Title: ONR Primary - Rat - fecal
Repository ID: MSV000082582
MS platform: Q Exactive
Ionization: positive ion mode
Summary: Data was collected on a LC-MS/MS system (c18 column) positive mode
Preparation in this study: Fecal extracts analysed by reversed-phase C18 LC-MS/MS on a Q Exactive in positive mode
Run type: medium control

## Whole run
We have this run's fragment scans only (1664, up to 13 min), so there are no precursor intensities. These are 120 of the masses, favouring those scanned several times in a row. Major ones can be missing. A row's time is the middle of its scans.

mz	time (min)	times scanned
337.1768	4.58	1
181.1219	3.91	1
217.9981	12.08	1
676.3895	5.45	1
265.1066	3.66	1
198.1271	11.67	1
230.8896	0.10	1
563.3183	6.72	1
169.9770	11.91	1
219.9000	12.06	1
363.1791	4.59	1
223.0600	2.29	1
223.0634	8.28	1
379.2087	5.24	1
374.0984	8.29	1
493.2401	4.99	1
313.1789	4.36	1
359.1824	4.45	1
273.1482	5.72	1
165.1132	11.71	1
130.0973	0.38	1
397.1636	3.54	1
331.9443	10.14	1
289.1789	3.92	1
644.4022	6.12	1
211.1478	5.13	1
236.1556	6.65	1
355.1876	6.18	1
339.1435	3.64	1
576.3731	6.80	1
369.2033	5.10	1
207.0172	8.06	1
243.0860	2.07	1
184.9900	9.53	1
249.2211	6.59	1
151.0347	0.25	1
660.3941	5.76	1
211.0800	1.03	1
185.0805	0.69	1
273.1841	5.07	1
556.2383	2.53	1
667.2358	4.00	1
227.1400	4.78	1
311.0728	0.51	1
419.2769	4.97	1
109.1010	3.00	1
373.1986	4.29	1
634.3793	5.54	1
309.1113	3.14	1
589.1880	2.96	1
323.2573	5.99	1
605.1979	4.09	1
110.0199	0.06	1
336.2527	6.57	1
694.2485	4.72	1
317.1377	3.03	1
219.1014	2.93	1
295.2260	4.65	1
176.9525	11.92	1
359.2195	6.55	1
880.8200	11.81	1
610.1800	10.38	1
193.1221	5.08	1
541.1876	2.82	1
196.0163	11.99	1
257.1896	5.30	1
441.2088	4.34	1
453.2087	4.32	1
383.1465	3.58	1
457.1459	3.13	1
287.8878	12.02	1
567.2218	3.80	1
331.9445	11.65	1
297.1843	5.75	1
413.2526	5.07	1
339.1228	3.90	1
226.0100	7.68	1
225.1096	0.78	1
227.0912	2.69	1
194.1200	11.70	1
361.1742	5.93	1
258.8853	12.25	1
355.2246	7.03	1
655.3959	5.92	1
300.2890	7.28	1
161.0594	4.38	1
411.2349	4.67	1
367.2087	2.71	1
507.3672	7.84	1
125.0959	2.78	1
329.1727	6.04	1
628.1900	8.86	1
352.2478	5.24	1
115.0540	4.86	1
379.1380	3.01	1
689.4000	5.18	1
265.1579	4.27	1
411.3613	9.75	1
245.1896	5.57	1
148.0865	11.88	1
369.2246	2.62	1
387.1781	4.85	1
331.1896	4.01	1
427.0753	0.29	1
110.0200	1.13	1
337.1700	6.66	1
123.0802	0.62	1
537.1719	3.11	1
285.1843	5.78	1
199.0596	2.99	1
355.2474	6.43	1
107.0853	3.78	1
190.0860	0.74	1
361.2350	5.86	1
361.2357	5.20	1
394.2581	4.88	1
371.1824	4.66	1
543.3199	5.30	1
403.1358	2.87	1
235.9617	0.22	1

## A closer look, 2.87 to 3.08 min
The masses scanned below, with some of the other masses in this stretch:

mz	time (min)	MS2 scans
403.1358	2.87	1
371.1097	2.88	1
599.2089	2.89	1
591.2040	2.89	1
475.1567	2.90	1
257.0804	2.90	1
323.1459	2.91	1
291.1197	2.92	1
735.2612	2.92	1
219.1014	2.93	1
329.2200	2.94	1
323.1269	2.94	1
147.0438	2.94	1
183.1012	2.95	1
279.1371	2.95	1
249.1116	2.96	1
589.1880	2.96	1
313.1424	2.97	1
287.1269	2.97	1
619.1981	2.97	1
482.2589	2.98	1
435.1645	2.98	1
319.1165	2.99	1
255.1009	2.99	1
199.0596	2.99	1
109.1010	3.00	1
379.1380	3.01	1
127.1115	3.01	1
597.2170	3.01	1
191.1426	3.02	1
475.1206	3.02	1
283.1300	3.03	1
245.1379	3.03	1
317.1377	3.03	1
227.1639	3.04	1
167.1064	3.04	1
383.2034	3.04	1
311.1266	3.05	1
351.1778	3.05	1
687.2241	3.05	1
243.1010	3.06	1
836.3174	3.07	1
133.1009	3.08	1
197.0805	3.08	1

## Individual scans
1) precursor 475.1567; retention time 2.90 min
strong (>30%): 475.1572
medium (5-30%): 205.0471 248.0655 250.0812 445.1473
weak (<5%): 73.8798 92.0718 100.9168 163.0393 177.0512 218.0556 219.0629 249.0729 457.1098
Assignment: Likely formula C22H28O10 ([M+Na]+, ion C22H28NaO10+).
Annotated peaks:
475.1572 C22H28NaO10+ (precursor)
445.1473 C21H26NaO9+ loss of CH2O
250.0812 C11H15NaO5+•
249.0729 C11H14NaO5+
248.0655 C11H13NaO5+•
219.0629 C10H12NaO4+
218.0556 C10H11NaO4+•
205.0471 C9H10NaO4+
177.0512 C8H10NaO3+
163.0393 C9H7O3+
Candidates for C22H28O10 [M+Na]+, with the chance of each:
0.11 COc1cc(C(O)C(CO)Oc2c(OC)cc(C(=O)CCO)cc2OC)cc(OC)c1O (in silico)
0.03 COc1cc(C(O)C(CO)Oc2c(OC)cc(C3OC3CO)cc2OC)cc(OC)c1O (in silico)
0.86 something else

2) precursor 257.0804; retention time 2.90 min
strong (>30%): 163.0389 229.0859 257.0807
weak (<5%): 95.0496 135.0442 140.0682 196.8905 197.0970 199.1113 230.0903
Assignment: Likely formula C15H12O4 ([M+H]+, ion C15H13O4+).
Annotated peaks:
257.0807 C15H13O4+ (precursor)
229.0859 C14H13O3+ loss of CO
163.0389 C9H7O3+ loss of C6H6O

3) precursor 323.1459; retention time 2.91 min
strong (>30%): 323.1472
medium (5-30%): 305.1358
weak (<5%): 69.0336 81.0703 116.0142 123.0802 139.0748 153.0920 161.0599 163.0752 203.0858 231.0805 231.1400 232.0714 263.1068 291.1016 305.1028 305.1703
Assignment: Tentative composition C15H24NaO6+.
Annotated peaks:
323.1472 C15H24NaO6+ (precursor)
305.1358 C15H22NaO5+ loss of H2O
163.0752 C10H11O2+
161.0599 C10H9O2+
139.0748 C8H11O2+ loss of C7H13NaO4
123.0802 C8H11O+
81.0703 C6H9+
69.0336 C4H5O+

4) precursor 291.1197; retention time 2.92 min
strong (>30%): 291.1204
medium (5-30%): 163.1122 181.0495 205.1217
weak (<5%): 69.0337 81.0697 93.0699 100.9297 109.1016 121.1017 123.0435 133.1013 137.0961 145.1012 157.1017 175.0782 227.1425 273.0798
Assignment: By mass alone: 163.1122 C11H15O+, 145.1012 C11H13+, 137.0961 C9H13O+, 133.1013 C10H13+, 121.1017 C9H13+, 109.1016 C8H13+, 93.0699 C7H9+, 81.0697 C6H9+, 69.0337 C4H5O+. Tentative formulas, best first: C14H20NaO5+ 0.12. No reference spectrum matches.

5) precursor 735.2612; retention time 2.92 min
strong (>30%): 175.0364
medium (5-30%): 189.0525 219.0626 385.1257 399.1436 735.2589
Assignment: Tentative composition C37H44NaO14+.
Annotated peaks:
735.2589 C37H44NaO14+ (precursor)
399.1436 C22H23O7+
385.1257 C19H22NaO7+
219.0626 C10H12NaO4+
189.0525 C9H10NaO3+
175.0364 C8H8NaO3+
Candidates for C37H44O14 [M+Na]+, with the chance of each:
0.13 COc1cc(C(O)C(CO)Oc2ccc(C(O)C(CO)Oc3ccc(C(O)C(CO)c4ccc(O)c(OC)c4)cc3OC)cc2OC)ccc1O
0.87 something else

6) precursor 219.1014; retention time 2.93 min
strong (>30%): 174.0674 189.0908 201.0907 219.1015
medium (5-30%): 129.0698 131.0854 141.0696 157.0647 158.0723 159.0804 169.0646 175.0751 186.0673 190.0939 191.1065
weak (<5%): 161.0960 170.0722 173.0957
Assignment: The ion is C13H15O3+.
Annotated peaks:
219.1015 C13H15O3+ (precursor)
201.0907 C13H13O2+ loss of H2O
191.1065 C12H15O2+ loss of CO
189.0908 C12H13O2+ loss of CH2O
186.0673 C12H10O2+•
175.0751 C11H11O2+ loss of C2H4O
174.0674 C11H10O2+•
173.0957 C12H13O+ loss of CH2O2
169.0646 C12H9O+
161.0960 C11H13O+ loss of C2H2O2
159.0804 C11H11O+ loss of C2H4O2
157.0647 C11H9O+ loss of C2H6O2
141.0696 C11H9+ loss of C2H6O3
131.0854 C10H11+ loss of C3H4O3
129.0698 C10H9+ loss of C3H6O3

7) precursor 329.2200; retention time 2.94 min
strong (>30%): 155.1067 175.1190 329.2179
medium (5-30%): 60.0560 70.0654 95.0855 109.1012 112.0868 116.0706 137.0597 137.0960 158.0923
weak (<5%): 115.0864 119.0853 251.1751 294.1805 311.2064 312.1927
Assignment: Likely formula C15H28N4O4 ([M+H]+, ion C15H29N4O4+).
Annotated peaks:
329.2179 C15H29N4O4+ (precursor)
312.1927 C15H26N3O4+ loss of NH3
294.1805 C15H24N3O3+ loss of H2O + NH3
251.1751 C14H23N2O2+ loss of CH6N2O2
175.1190 C6H15N4O2+ loss of C9H14O2
158.0923 C6H12N3O2+ loss of C9H17NO2
155.1067 C9H15O2+ loss of C6H14N4O2
137.0960 C9H13O+ loss of C6H16N4O3
137.0597 C8H9O2+ loss of C7H20N4O2
119.0853 C9H11+
116.0706 C5H10NO2+
115.0864 C5H11N2O+
112.0868 C5H10N3+
109.1012 C8H13+
95.0855 C7H11+
70.0654 C4H8N+

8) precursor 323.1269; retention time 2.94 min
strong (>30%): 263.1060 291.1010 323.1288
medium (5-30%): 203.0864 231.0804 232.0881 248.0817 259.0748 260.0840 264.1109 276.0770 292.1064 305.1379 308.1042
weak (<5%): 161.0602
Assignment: The ion is C20H19O4+.
Annotated peaks:
323.1288 C20H19O4+ (precursor)
291.1010 C19H15O3+ loss of CH4O
263.1060 C18H15O2+ loss of C2H4O2
259.0748 C18H11O2+
231.0804 C17H11O+ loss of C3H8O3
203.0864 C16H11+ loss of C4H8O4

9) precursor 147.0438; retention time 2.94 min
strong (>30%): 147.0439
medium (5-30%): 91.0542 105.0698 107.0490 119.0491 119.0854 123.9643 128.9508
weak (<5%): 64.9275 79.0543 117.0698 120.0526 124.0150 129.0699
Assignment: The ion is C9H7O2+. A better scan would help confirm this.
Annotated peaks:
147.0439 C9H7O2+ (precursor)
119.0491 C8H7O+ loss of CO
91.0542 C7H7+ loss of C2O2

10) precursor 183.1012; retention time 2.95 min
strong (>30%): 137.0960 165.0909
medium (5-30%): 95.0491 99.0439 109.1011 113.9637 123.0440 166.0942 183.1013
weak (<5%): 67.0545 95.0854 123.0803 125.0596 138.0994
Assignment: The ion is C10H15O3+. Possibly formed in the source.
Annotated peaks:
183.1013 C10H15O3+ (precursor)
165.0909 C10H13O2+ loss of H2O
137.0960 C9H13O+ loss of CH2O2
123.0803 C8H11O+ loss of C2H4O2
123.0440 C7H7O2+ loss of C3H8O
109.1011 C8H13+ loss of C2H2O3
99.0439 C5H7O2+ loss of C5H8O
95.0491 C6H7O+ loss of C4H8O2

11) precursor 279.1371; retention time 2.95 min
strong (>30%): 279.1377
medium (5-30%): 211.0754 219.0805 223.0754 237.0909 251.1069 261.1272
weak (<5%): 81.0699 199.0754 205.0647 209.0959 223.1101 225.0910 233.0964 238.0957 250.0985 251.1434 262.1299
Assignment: The ion is C19H19O2+.
Annotated peaks:
279.1377 C19H19O2+ (precursor)
261.1272 C19H17O+ loss of H2O
251.1434 C18H19O+ loss of CO
251.1069 C17H15O2+ loss of C2H4
237.0909 C16H13O2+ loss of C3H6
233.0964 C17H13O+ loss of C2H6O
225.0910 C15H13O2+ loss of C4H6
223.0754 C15H11O2+ loss of C4H8
219.0805 C16H11O+ loss of C3H8O
211.0754 C14H11O2+ loss of C5H8
209.0959 C15H13O+ loss of C4H6O
205.0647 C15H9O+ loss of C4H10O
199.0754 C13H11O2+ loss of C6H8
81.0699 C6H9+ loss of C13H10O2

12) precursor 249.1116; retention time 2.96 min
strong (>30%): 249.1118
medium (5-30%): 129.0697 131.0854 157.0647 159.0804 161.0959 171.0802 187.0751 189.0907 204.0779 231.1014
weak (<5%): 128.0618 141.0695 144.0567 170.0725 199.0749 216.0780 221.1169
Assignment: The ion is C14H17O4+.
Annotated peaks:
249.1118 C14H17O4+ (precursor)
231.1014 C14H15O3+ loss of H2O
221.1169 C13H17O3+ loss of CO
216.0780 C13H12O3+•
204.0779 C12H12O3+•
199.0749 C13H11O2+
189.0907 C12H13O2+ loss of C2H4O2
187.0751 C12H11O2+ loss of C2H6O2
171.0802 C12H11O+ loss of C2H6O3
170.0725 C12H10O+•
161.0959 C11H13O+ loss of C3H4O3
159.0804 C11H11O+ loss of C3H6O3
157.0647 C11H9O+ loss of C3H8O3
144.0567 C10H8O+•
141.0695 C11H9+ loss of C3H8O4
131.0854 C10H11+ loss of C4H6O4
129.0697 C10H9+ loss of C4H8O4
128.0618 C10H8+•

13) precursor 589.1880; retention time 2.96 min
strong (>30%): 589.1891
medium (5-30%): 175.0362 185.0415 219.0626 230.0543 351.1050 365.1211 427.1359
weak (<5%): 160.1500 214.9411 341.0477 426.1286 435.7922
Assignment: Likely formula C27H34O13 ([M+Na]+, ion C27H34NaO13+).
Annotated peaks:
589.1891 C27H34NaO13+ (precursor)
427.1359 C21H24NaO8+ loss of C6H10O5
426.1286 C21H23NaO8+•
365.1211 C16H22NaO8+
351.1050 C15H20NaO8+
341.0477 C12H14NaO10+
230.0543 C11H11NaO4+•
219.0626 C10H12NaO4+
185.0415 C6H10NaO5+
175.0362 C8H8NaO3+

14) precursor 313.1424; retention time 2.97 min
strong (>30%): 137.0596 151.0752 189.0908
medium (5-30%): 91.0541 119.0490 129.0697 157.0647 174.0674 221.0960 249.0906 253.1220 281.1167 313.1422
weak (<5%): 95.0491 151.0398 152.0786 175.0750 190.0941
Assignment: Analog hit: 1-(4-hydroxy-3-methoxyphenyl)-6-methoxy-2,3-dimethyl-3,4-dihydro-1H-naphthalene-2,7-diol | COc1cc(C2c3cc(O)c(OC)cc3CC(C)C2(C)O)ccc1O | [M+H-H2O]+ | delta -14.0157 | -CH2. (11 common, 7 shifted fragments) That gives C19H21O4+. The formula is firmer than the structure.
Annotated peaks:
313.1422 C19H21O4+ (precursor)
189.0908 C12H13O2+ loss of C7H8O2
175.0750 C11H11O2+ loss of C8H10O2
157.0647 C11H9O+ loss of C8H12O3
151.0752 C9H11O2+ loss of C10H10O2
137.0596 C8H9O2+ loss of C11H12O2
129.0697 C10H9+ loss of C9H12O4
119.0490 C8H7O+ loss of C11H14O3
91.0541 C7H7+

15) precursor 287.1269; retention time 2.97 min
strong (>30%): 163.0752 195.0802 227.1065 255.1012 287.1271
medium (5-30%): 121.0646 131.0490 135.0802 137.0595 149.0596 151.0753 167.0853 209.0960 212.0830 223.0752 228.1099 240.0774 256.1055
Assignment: Likely formula C17H18O4 ([M+H]+, ion C17H19O4+).
Annotated peaks:
287.1271 C17H19O4+ (precursor)
255.1012 C16H15O3+ loss of CH4O
227.1065 C15H15O2+ loss of C2H4O2
223.0752 C15H11O2+
209.0960 C15H13O+ loss of C2H6O3
195.0802 C14H11O+ loss of C3H8O3
167.0853 C13H11+ loss of C4H8O4
163.0752 C10H11O2+ loss of C7H8O2
151.0753 C9H11O2+ loss of C8H8O2
149.0596 C9H9O2+ loss of C8H10O2
137.0595 C8H9O2+ loss of C9H10O2
135.0802 C9H11O+ loss of C8H8O3
131.0490 C9H7O+ loss of C8H12O3
121.0646 C8H9O+ loss of C9H10O3

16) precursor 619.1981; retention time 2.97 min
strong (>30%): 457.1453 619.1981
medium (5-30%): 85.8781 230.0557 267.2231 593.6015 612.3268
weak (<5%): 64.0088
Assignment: Tentative composition C28H36NaO14+.
Annotated peaks:
619.1981 C28H36NaO14+ (precursor)
457.1453 C22H26NaO9+ loss of C6H10O5
230.0557 C11H11NaO4+•

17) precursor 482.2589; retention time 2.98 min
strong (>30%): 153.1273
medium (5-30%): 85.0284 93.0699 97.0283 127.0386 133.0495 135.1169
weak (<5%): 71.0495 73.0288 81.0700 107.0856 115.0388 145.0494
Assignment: Likely formula C21H36O11 ([M+NH4]+, ion C21H40NO11+).
Annotated peaks:
153.1273 C10H17O+
145.0494 C6H9O4+
135.1169 C10H15+
133.0495 C5H9O4+
127.0386 C6H7O3+
97.0283 C5H5O2+
93.0699 C7H9+
85.0284 C4H5O2+
71.0495 C4H7O+
Candidates for C21H36O11 [M+NH4]+, with the chance of each:
0.13 C=CC1(C)CCC(C(C)(C)OC2OC(COC3OCC(O)(CO)C3O)C(O)C(O)C2O)O1
0.04 CC1(C)C2CCC(O)(COC3OC(COC4OCC(O)(CO)C4O)C(O)C(O)C3O)C1C2
0.04 CC1(C)OC2(C)CCC1CC2OC1OC(COC2OCC(O)(CO)C2O)C(O)C(O)C1O
0.04 Linalool oxide D 3-[apiosyl-(1->6)-glucoside], C=CC1(C)CCC(OC2OC(COC3OCC(O)(CO)C3O)C(O)C(O)C2O)C(C)(C)O1
0.75 something else

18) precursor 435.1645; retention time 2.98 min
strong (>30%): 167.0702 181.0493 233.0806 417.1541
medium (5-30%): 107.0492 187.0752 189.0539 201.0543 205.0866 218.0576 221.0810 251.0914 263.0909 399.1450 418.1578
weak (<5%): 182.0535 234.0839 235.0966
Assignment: Likely formula C22H26O9 ([M+H]+, ion C22H27O9+). Likely class: Furanoid lignans.
Annotated peaks:
417.1541 C22H25O8+ loss of H2O
399.1450 C22H23O7+ loss of 2 H2O
263.0909 C14H15O5+ loss of C8H12O4
251.0914 C13H15O5+ loss of C9H12O4
235.0966 C13H15O4+
233.0806 C13H13O4+
221.0810 C12H13O4+
205.0866 C12H13O3+
201.0543 C12H9O3+
189.0539 C11H9O3+
187.0752 C12H11O2+
181.0493 C9H9O4+
167.0702 C9H11O3+
107.0492 C7H7O+
Candidates for C22H26O9 [M+H]+, with the chance of each:
0.45 Ciwujiatone, COc1cc(C(=O)C2COC(c3cc(OC)c(O)c(OC)c3)C2CO)cc(OC)c1O
0.03 COc1cc(C2OCC3C2COC3(O)c2cc(OC)c(O)c(OC)c2)cc(OC)c1O (in silico)
0.52 something else

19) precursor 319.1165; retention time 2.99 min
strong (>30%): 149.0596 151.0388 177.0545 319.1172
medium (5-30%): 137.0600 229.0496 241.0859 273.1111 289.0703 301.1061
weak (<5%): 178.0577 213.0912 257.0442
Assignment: Likely formula C17H18O6 ([M+H]+, ion C17H19O6+).
Annotated peaks:
319.1172 C17H19O6+ (precursor)
301.1061 C17H17O5+ loss of H2O
289.0703 C15H13O6+ loss of C2H6
241.0859 C15H13O3+ loss of C2H6O3
229.0496 C13H9O4+ loss of C4H10O2
177.0545 C10H9O3+ loss of C7H10O3
151.0388 C8H7O3+ loss of C9H12O3
149.0596 C9H9O2+ loss of C8H10O4
137.0600 C8H9O2+ loss of C9H10O4
Candidates for C17H18O6 [M+H]+, with the chance of each:
0.36 COc1cc(C(=O)C(CO)c2ccc(O)c(OC)c2)ccc1O
0.18 Erone, COc1cc(C(=O)C(CO)Oc2ccccc2OC)ccc1O
0.07 COc1ccc(C(=O)C(O)Cc2ccc(O)c(OC)c2)c(O)c1
0.04 COc1ccc(O)c(C(=O)C(CO)c2ccc(OC)c(O)c2)c1
0.35 something else

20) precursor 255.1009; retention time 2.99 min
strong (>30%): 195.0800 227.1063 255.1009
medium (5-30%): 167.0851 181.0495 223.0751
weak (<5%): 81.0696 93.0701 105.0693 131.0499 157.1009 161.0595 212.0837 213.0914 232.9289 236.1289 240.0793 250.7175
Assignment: The ion is C16H15O3+.
Annotated peaks:
255.1009 C16H15O3+ (precursor)
227.1063 C15H15O2+ loss of CO
223.0751 C15H11O2+ loss of CH4O
213.0914 C14H13O2+ loss of C2H2O
195.0800 C14H11O+ loss of C2H4O2
167.0851 C13H11+ loss of C3H4O3
161.0595 C10H9O2+ loss of C6H6O
157.1009 C12H13+ loss of C4H2O3
131.0499 C9H7O+ loss of C7H8O2
105.0693 C8H9+ loss of C8H6O3
93.0701 C7H9+ loss of C9H6O3
81.0696 C6H9+ loss of C10H6O3

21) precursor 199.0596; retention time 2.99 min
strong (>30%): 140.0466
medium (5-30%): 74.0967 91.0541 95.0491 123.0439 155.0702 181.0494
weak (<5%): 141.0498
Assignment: C9H10O5, seen as [M+H]+. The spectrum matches Syringic acid, COc1cc(C(=O)O)cc(OC)c1O (MSI level 2).
Annotated peaks:
181.0494 C9H9O4+ loss of H2O
155.0702 C8H11O3+ loss of CO2
140.0466 C7H8O3+•
123.0439 C7H7O2+ loss of C2H4O3
95.0491 C6H7O+ loss of C3H4O4

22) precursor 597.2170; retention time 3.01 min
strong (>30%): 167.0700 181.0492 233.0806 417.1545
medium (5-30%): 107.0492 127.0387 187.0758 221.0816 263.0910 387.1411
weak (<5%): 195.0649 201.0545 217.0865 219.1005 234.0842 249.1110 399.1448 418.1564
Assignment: Tentatively COc1cc(C(=O)C2COC(c3cc(OC)c(OC4OC(CO)C(O)C(O)C4O)c(OC)c3)C2CO)cc(OC)c1O or a related isomer (C28H36O14, [M+H]+).
Annotated peaks:
417.1545 C22H25O8+ loss of C6H12O6
263.0910 C14H15O5+
233.0806 C13H13O4+
221.0816 C12H13O4+
187.0758 C12H11O2+
181.0492 C9H9O4+
167.0700 C9H11O3+
127.0387 C6H7O3+
107.0492 C7H7O+

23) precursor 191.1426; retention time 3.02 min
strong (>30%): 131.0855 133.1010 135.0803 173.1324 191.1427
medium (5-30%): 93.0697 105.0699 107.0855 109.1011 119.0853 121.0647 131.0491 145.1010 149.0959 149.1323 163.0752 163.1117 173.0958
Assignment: The ion is C13H19O+.
Annotated peaks:
191.1427 C13H19O+ (precursor)
173.1324 C13H17+ loss of H2O
163.1117 C11H15O+ loss of C2H4
149.1323 C11H17+ loss of C2H2O
149.0959 C10H13O+ loss of C3H6
145.1010 C11H13+ loss of C2H6O
135.0803 C9H11O+ loss of C4H8
133.1010 C10H13+ loss of C3H6O
131.0855 C10H11+ loss of C3H8O
121.0647 C8H9O+ loss of C5H10
119.0853 C9H11+ loss of C4H8O
109.1011 C8H13+ loss of C5H6O
107.0855 C8H11+ loss of C5H8O
105.0699 C8H9+ loss of C5H10O
93.0697 C7H9+ loss of C6H10O

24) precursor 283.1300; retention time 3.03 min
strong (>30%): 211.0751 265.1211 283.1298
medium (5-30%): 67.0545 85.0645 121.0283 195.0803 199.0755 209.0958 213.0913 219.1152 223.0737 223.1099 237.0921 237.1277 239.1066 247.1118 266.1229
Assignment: Losses from the precursor: H2O to 265.1211, C2H4O2 to 223.1099, CH2O2 + H2O to 219.1152. By mass alone: 85.0645 C5H9O+, 67.0545 C5H7+. No confident formula. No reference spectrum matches.

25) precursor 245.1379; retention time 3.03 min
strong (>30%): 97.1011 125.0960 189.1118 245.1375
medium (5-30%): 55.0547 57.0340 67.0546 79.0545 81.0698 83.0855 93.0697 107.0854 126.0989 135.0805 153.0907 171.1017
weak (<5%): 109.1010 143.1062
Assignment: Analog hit: Diethyl 2-methyl-3-oxosuccinate | CCOC(=O)C(=O)C(C)C(=O)OCC | [M+H]+ | delta +42.0470 | +C3H6. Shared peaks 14, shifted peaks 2. So [M+H]+ of C12H20O5. The formula is firmer than the structure.
Annotated peaks:
245.1375 C12H21O5+ (precursor)
189.1118 C9H17O4+ loss of C3H4O
171.1017 C9H15O3+ loss of C3H6O2
153.0907 C9H13O2+ loss of C3H8O3
135.0805 C9H11O+
125.0960 C8H13O+ loss of C4H8O4
109.1010 C8H13+ loss of C4H8O5
107.0854 C8H11+ loss of C4H10O5
97.1011 C7H13+ loss of C5H8O5
93.0697 C7H9+ loss of C5H12O5
83.0855 C6H11+ loss of C6H10O5
81.0698 C6H9+ loss of C6H12O5
79.0545 C6H7+ loss of C6H14O5
67.0546 C5H7+ loss of C7H14O5
57.0340 C3H5O+ loss of C9H16O4
55.0547 C4H7+ loss of C8H14O5

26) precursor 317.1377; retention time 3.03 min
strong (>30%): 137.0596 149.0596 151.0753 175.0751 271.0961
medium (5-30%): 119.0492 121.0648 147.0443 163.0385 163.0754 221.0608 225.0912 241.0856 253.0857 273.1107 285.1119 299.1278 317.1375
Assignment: The ion is C18H21O5+.
Annotated peaks:
317.1375 C18H21O5+ (precursor)
299.1278 C18H19O4+ loss of H2O
285.1119 C17H17O4+ loss of CH4O
271.0961 C16H15O4+ loss of C2H6O
253.0857 C16H13O3+
241.0856 C15H13O3+ loss of C3H8O2
225.0912 C15H13O2+ loss of C3H8O3
175.0751 C11H11O2+ loss of C7H10O3
163.0754 C10H11O2+ loss of C8H10O3
163.0385 C9H7O3+ loss of C9H14O2
151.0753 C9H11O2+ loss of C9H10O3
149.0596 C9H9O2+ loss of C9H12O3
147.0443 C9H7O2+ loss of C9H14O3
137.0596 C8H9O2+ loss of C10H12O3
121.0648 C8H9O+ loss of C10H12O4
119.0492 C8H7O+ loss of C10H14O4

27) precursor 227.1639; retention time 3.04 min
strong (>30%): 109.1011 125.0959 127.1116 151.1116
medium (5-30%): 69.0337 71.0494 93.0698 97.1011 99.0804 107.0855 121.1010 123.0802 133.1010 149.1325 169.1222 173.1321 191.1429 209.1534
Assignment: Likely formula C13H22O3 ([M+H]+, ion C13H23O3+).
Annotated peaks:
209.1534 C13H21O2+ loss of H2O
191.1429 C13H19O+ loss of 2 H2O
173.1321 C13H17+ loss of 3 H2O
169.1222 C10H17O2+ loss of C3H6O
151.1116 C10H15O+ loss of C3H8O2
149.1325 C11H17+ loss of C2H6O3
133.1010 C10H13+
127.1116 C8H15O+ loss of C5H8O2
125.0959 C8H13O+ loss of C5H10O2
123.0802 C8H11O+ loss of C5H12O2
121.1010 C9H13+ loss of C4H10O3
109.1011 C8H13+ loss of C5H10O3
107.0855 C8H11+ loss of C5H12O3
99.0804 C6H11O+ loss of C7H12O2
97.1011 C7H13+ loss of C6H10O3
93.0698 C7H9+ loss of C6H14O3
71.0494 C4H7O+ loss of C9H16O2
69.0337 C4H5O+ loss of C9H18O2
Candidates for C13H22O3 [M+H]+, with the chance of each:
0.19 6,6-dimethyl-2,5,10-undecanetrione, CC(=O)CCCC(C)(C)C(=O)CCC(C)=O
0.81 something else

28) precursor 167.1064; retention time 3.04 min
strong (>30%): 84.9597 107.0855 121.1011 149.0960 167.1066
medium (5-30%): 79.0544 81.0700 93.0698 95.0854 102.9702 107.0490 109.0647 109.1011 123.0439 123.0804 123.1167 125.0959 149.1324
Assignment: The ion is C10H15O2+.
Annotated peaks:
167.1066 C10H15O2+ (precursor)
149.0960 C10H13O+ loss of H2O
125.0959 C8H13O+ loss of C2H2O
123.1167 C9H15+ loss of CO2
123.0804 C8H11O+ loss of C2H4O
123.0439 C7H7O2+ loss of C3H8
121.1011 C9H13+ loss of CH2O2
109.1011 C8H13+ loss of C2H2O2
109.0647 C7H9O+ loss of C3H6O
107.0855 C8H11+ loss of C2H4O2
107.0490 C7H7O+ loss of C3H8O
95.0854 C7H11+ loss of C3H4O2
93.0698 C7H9+ loss of C3H6O2
81.0700 C6H9+ loss of C4H6O2
79.0544 C6H7+ loss of C4H8O2

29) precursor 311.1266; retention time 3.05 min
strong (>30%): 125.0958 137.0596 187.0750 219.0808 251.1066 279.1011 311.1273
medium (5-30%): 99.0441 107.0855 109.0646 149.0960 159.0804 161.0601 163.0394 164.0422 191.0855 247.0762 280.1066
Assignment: The ion is C19H19O4+.
Annotated peaks:
311.1273 C19H19O4+ (precursor)
279.1011 C18H15O3+ loss of CH4O
251.1066 C17H15O2+ loss of C2H4O2
247.0762 C17H11O2+
219.0808 C16H11O+ loss of C3H8O3
191.0855 C15H11+ loss of C4H8O4
187.0750 C12H11O2+ loss of C7H8O2
163.0394 C9H7O3+ loss of C10H12O
161.0601 C10H9O2+ loss of C9H10O2
159.0804 C11H11O+ loss of C8H8O3
149.0960 C10H13O+ loss of C9H6O3
137.0596 C8H9O2+ loss of C11H10O2
125.0958 C8H13O+ loss of C11H6O3
109.0646 C7H9O+
107.0855 C8H11+
99.0441 C5H7O2+

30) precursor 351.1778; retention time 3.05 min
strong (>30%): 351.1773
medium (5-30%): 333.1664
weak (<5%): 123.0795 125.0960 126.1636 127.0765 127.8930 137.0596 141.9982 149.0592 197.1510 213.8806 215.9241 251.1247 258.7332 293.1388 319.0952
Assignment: By mass alone: 125.0960 C8H13O+. Tentative formulas, best first: C17H28NaO6+ 0.28. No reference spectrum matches.

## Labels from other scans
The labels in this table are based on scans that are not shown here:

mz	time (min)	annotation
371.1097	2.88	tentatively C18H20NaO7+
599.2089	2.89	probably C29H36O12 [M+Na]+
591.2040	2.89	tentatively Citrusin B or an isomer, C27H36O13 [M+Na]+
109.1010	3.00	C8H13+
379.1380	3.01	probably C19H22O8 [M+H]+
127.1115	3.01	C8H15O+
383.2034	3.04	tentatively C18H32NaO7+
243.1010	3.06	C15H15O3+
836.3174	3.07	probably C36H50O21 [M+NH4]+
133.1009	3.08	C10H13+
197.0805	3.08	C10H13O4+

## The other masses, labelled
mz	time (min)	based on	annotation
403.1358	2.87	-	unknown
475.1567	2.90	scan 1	probably C22H28O10 [M+Na]+
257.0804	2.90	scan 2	probably C15H12O4 [M+H]+
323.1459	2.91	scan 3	tentatively C15H24NaO6+
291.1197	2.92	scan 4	unknown
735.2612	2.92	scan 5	tentatively C37H44NaO14+
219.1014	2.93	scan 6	C13H15O3+
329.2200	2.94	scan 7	probably C15H28N4O4 [M+H]+
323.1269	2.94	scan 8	C20H19O4+
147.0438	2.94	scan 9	probably C9H7O2+
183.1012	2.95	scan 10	C10H15O3+
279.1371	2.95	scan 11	C19H19O2+
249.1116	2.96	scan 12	C14H17O4+
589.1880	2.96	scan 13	probably C27H34O13 [M+Na]+
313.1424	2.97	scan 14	C19H21O4+
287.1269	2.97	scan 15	probably C17H18O4 [M+H]+
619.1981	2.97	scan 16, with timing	probably [M+Na]+ of the molecule that gives 597.2170 (C28H36O14)
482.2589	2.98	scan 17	probably C21H36O11 [M+NH4]+
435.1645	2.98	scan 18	probably C22H26O9 [M+H]+
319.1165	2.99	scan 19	probably C17H18O6 [M+H]+
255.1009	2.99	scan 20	C16H15O3+
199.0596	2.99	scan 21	putatively Syringic acid, C9H10O5 [M+H]+
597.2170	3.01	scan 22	tentatively COc1cc(C(=O)C2COC(c3cc(OC)c(OC4OC(CO)C(O)C(O)C4O)c(OC)c3)C2CO)cc(OC)c1O or an isomer, C28H36O14 [M+H]+
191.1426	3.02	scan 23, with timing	probably [M+H-2H2O]+ of the molecule that gives 227.1639 (C13H22O3)
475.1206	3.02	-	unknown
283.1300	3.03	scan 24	unknown
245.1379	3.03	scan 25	probably C12H20O5 [M+H]+
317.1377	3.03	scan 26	C18H21O5+
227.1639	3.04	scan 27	probably C13H22O3 [M+H]+
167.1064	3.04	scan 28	C10H15O2+
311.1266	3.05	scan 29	C19H19O4+
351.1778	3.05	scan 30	unknown
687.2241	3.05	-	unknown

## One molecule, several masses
- At 3.01 min, 2 masses probably come from one molecule, tentatively COc1cc(C(=O)C2COC(c3cc(OC)c(OC4OC(CO)C(O)C(O)C4O)c(OC)c3)C2CO)cc(OC)c1O or an isomer (C28H36O14): 597.2170 [M+H]+ and 619.1981 [M+Na]+.
- At 3.04 min, 2 masses probably come from one molecule, C13H22O3: 227.1639 [M+H]+ and 191.1426 [M+H-2H2O]+.